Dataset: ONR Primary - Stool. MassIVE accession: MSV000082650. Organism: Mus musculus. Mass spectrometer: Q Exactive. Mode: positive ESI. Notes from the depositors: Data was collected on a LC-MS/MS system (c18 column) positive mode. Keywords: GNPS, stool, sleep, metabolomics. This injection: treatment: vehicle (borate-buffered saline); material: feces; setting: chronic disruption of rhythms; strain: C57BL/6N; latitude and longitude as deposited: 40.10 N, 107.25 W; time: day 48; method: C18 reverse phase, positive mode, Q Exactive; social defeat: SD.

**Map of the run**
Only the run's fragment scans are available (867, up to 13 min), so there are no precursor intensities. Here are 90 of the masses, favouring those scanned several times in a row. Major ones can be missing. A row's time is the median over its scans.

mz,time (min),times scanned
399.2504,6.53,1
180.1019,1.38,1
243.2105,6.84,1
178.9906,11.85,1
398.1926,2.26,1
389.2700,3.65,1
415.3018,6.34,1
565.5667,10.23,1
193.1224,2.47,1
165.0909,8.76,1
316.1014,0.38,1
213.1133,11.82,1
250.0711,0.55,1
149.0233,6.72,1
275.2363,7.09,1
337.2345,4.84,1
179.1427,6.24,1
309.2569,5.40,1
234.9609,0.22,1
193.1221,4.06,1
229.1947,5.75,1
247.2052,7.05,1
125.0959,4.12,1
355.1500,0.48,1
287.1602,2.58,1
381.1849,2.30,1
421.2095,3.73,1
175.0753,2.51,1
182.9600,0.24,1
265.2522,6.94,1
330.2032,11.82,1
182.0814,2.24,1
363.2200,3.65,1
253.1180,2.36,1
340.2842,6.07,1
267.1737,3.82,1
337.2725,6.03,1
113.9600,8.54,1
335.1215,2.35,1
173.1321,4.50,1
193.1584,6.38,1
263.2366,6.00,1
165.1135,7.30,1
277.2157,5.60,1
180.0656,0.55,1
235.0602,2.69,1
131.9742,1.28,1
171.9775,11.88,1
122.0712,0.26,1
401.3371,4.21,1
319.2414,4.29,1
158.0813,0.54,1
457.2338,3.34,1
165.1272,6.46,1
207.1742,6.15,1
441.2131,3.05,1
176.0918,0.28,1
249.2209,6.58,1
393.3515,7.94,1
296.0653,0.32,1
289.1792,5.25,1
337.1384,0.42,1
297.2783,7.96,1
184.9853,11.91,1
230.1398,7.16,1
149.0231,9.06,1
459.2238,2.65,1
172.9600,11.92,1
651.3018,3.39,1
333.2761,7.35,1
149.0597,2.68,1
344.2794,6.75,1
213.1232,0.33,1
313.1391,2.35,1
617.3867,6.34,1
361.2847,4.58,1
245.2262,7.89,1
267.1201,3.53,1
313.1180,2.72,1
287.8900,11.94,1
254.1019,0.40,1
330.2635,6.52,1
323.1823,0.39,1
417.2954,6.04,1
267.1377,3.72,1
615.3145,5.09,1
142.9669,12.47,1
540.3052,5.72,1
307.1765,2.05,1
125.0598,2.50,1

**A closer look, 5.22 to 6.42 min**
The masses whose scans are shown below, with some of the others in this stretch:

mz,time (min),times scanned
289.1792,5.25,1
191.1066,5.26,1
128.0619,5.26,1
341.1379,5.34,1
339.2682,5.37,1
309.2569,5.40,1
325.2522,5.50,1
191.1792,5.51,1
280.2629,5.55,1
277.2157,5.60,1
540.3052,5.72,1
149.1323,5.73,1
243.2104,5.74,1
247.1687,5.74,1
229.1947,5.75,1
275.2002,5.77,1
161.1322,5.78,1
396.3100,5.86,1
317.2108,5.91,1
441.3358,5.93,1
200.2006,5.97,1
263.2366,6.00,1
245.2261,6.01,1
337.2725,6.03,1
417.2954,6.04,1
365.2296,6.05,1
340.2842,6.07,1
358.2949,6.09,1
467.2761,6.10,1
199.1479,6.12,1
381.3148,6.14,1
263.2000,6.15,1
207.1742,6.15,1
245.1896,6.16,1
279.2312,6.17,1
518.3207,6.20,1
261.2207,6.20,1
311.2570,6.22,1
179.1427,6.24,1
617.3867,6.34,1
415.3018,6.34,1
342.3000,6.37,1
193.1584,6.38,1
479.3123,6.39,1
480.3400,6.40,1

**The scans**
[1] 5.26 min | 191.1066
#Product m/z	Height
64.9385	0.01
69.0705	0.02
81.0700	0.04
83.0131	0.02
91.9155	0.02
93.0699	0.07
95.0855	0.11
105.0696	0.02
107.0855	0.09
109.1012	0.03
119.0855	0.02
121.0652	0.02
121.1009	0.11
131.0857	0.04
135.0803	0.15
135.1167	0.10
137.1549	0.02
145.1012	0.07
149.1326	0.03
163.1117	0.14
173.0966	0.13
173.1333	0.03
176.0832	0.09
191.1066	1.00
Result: Mass differences fit H2O to 173.0966, CO to 163.1117, CH2O2 to 145.1012, C2H4O2 to 131.0857. Composition C12H15O2+; not identified further. A better scan would help confirm this. Confidence 0.98.

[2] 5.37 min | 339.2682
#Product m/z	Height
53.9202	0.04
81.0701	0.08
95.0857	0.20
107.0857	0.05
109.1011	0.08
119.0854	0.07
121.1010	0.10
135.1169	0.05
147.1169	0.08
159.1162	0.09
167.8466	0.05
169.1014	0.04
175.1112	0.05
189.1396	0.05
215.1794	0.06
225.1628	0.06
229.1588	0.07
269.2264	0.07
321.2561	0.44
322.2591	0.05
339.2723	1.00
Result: By mass alone: 159.1162 C12H15+, 121.1010 C9H13+, 109.1011 C8H13+, 95.0857 C7H11+, 81.0701 C6H9+.

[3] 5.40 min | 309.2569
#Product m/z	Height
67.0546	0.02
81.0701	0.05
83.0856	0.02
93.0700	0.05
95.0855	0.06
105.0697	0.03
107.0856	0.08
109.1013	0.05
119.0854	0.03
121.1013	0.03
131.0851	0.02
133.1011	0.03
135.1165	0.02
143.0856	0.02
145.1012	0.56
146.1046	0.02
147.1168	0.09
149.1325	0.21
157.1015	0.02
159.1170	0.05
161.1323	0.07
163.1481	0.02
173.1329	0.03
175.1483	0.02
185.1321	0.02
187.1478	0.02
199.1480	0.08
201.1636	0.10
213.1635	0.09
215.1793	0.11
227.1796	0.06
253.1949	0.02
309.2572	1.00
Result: Composition C23H33+; not identified further. May be an in-source fragment. Confidence 0.97.

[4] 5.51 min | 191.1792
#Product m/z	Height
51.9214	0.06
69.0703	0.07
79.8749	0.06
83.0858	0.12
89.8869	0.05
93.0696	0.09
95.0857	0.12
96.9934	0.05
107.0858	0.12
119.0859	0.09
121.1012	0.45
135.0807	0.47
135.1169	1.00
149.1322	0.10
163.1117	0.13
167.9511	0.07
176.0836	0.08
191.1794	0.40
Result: Composition C14H23+; not identified further. Confidence 1.00.
Ranked candidates for C14H24O [M+H-H2O]+:
- 0.08 C=C(C)CC1(O)C2(C)CCC(C2)C1(C)C
- 0.06 2-methyl-4-(2,6,6-trimethylcyclohexen-1-yl)but-3-en-2-ol, CC1=C(C=CC(C)(C)O)C(C)(C)CCC1
- 0.03 3,7-dimethyldodeca-1,6,10-trien-3-ol, C=CC(C)(O)CCC=C(C)CCC=CC
- 0.83 other

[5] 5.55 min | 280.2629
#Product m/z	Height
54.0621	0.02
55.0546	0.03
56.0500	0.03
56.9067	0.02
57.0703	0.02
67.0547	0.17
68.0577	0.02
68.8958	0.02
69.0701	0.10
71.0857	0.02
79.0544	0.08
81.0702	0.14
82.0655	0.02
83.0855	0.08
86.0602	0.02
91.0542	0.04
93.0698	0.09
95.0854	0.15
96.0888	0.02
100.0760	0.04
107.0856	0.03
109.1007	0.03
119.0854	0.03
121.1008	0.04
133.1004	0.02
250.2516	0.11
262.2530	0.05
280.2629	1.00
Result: Composition C18H34NO+; not identified further. Confidence 0.99.

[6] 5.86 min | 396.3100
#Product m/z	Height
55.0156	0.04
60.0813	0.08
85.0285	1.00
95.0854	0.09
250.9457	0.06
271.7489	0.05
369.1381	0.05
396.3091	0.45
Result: Composition C23H42NO4+; not identified further. Confidence 1.00. Class: Fatty Acyls.

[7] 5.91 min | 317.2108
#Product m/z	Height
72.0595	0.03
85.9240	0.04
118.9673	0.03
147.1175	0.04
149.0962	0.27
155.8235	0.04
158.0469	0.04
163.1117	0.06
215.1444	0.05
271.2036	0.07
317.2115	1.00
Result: Ion C20H29O3+, likely [M+H]+ of C20H28O3; structure open. Confidence 0.86.
Ranked candidates for C20H28O3 [M+H]+:
- 0.39 12-Hydroxydehydroabietic Acid, CC(C)c1cc2c(cc1O)C1(C)CCCC(C)(C(=O)O)C1CC2
- 0.06 4beta-Carboxy-19-nortotarol, CC(C)c1c(O)ccc2c1CCC1C(C)(C(=O)O)CCCC21C
- 0.03 Inumakoic acid, CC(C)c1ccc(O)c2c1CCC1C(C)(C(=O)O)CCCC21C
- 0.52 other

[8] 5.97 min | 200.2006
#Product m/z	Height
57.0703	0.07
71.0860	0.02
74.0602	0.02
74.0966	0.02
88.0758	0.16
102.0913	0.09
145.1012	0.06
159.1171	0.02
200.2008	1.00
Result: Ion C12H26NO+, likely [M+H]+ of C12H25NO; structure open. Confidence 0.99. Class: Fatty Acyls.
Ranked candidates for C12H25NO [M+H]+:
- 0.38 Dodecanamide, CCCCCCCCCCCC(N)=O
- 0.06 N,N-Dimethyldecanamide, CCCCCCCCCC(=O)N(C)C
- 0.56 other

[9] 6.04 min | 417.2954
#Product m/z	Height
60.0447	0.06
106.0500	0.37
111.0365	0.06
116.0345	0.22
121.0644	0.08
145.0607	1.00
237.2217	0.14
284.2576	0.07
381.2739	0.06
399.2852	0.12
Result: Ion C21H41N2O6+, likely [M+H]+ of C21H40N2O6; structure open. Confidence 0.94.
Ranked candidates for C21H40N2O6 [M+H]+:
- 0.14 CCCCCCCCCCCCCC(O)CC(=O)NCC(=O)NC(CO)C(=O)O (in silico)
- 0.06 CC(C)CCCCCCCCCCC(O)CC(=O)NCC(=O)NC(CO)C(=O)O (in silico)
- 0.80 other

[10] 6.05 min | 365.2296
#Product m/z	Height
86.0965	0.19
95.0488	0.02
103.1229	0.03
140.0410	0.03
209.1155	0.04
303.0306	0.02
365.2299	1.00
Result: By mass alone: 103.1229 C5H15N2+, 86.0965 C5H12N+.

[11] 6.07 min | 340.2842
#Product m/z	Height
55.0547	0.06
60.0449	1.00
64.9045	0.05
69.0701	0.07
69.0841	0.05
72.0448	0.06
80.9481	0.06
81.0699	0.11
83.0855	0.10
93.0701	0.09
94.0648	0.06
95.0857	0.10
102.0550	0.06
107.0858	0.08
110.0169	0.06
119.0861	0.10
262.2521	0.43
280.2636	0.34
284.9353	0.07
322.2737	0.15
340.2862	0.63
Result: Composition C20H38NO3+; not identified further. Confidence 1.00.

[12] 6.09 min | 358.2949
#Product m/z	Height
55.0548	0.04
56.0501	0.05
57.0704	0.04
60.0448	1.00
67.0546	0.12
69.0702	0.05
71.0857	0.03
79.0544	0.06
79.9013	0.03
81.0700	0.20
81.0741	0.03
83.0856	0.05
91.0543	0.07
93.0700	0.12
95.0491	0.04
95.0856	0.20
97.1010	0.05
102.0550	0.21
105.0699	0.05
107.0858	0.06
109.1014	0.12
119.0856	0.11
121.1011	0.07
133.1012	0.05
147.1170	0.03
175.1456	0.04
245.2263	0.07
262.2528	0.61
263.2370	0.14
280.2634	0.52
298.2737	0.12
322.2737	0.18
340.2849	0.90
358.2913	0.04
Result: Composition C20H40NO4+; not identified further. Confidence 1.00.

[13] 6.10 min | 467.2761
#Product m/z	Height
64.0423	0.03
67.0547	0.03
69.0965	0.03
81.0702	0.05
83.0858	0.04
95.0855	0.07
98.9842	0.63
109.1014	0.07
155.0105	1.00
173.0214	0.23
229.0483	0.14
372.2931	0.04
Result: Ion C22H44O8P+, likely [M+H]+ of C22H43O8P; structure open. Confidence 0.94. Class: Glycerophospholipids.

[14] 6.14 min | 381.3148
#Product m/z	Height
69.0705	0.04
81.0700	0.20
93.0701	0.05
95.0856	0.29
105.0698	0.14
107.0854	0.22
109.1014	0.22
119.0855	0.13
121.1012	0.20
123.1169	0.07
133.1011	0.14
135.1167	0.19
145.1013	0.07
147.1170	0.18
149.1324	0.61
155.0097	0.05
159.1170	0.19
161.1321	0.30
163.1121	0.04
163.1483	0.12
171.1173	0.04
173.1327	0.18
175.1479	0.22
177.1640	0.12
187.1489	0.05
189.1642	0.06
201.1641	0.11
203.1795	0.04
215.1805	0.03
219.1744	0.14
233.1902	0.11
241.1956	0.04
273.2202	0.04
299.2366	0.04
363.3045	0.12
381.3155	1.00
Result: Composition C27H41O+; not identified further. Confidence 0.99.

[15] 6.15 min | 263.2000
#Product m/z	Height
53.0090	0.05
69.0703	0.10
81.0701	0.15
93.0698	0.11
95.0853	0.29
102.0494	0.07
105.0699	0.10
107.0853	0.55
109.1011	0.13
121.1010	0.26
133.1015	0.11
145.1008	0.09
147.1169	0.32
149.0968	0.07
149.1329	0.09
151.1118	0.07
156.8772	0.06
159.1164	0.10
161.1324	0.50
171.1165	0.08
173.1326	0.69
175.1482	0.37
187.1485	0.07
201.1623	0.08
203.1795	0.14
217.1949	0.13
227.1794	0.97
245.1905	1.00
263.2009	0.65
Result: Composition C17H27O2+; not identified further. Confidence 1.00.

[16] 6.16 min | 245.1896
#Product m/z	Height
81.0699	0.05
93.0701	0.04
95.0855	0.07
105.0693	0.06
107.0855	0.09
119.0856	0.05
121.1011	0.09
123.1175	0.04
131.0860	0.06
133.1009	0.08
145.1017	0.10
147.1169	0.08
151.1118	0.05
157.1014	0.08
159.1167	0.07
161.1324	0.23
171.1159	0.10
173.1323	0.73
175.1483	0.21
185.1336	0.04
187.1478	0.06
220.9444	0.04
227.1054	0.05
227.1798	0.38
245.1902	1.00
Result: Composition C17H25O+; not identified further. Confidence 0.99.

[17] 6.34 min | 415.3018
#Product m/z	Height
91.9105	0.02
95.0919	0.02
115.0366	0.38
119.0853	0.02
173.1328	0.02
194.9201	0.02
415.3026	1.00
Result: By mass alone: 173.1328 C13H17+, 119.0853 C9H11+.

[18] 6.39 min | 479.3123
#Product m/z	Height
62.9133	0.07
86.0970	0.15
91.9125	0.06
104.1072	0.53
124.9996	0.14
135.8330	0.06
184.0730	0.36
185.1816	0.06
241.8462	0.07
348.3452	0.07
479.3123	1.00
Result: By mass alone: 104.1072 C5H14NO+, 86.0970 C5H12N+.

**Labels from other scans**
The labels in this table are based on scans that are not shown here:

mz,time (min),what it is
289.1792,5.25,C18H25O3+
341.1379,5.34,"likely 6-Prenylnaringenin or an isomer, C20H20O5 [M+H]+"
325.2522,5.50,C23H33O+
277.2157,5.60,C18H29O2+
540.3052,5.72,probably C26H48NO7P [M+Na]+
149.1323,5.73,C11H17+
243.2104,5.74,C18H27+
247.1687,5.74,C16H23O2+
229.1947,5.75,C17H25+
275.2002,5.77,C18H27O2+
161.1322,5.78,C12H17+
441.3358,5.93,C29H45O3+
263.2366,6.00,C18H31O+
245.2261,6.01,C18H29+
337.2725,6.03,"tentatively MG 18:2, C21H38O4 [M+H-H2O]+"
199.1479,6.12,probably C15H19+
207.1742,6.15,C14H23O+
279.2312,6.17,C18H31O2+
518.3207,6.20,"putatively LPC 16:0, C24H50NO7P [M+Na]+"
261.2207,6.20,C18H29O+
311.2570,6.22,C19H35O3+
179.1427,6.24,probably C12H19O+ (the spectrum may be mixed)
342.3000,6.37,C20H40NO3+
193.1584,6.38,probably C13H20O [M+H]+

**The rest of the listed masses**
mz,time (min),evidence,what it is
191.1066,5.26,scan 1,probably C12H15O2+
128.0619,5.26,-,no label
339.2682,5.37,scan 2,no label
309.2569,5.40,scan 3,probably C23H33+
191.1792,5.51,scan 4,C14H23+
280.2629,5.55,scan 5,C18H34NO+
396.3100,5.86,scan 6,C23H42NO4+
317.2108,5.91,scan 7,probably C20H28O3 [M+H]+
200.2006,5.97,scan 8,probably C12H25NO [M+H]+
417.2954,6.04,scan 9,probably C21H40N2O6 [M+H]+
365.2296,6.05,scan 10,no label
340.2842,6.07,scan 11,C20H38NO3+
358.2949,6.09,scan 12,C20H40NO4+
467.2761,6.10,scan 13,probably C22H43O8P [M+H]+
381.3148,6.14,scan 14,C27H41O+
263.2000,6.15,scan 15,C17H27O2+
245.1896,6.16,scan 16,C17H25O+
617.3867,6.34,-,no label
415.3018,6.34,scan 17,no label
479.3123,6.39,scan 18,no label
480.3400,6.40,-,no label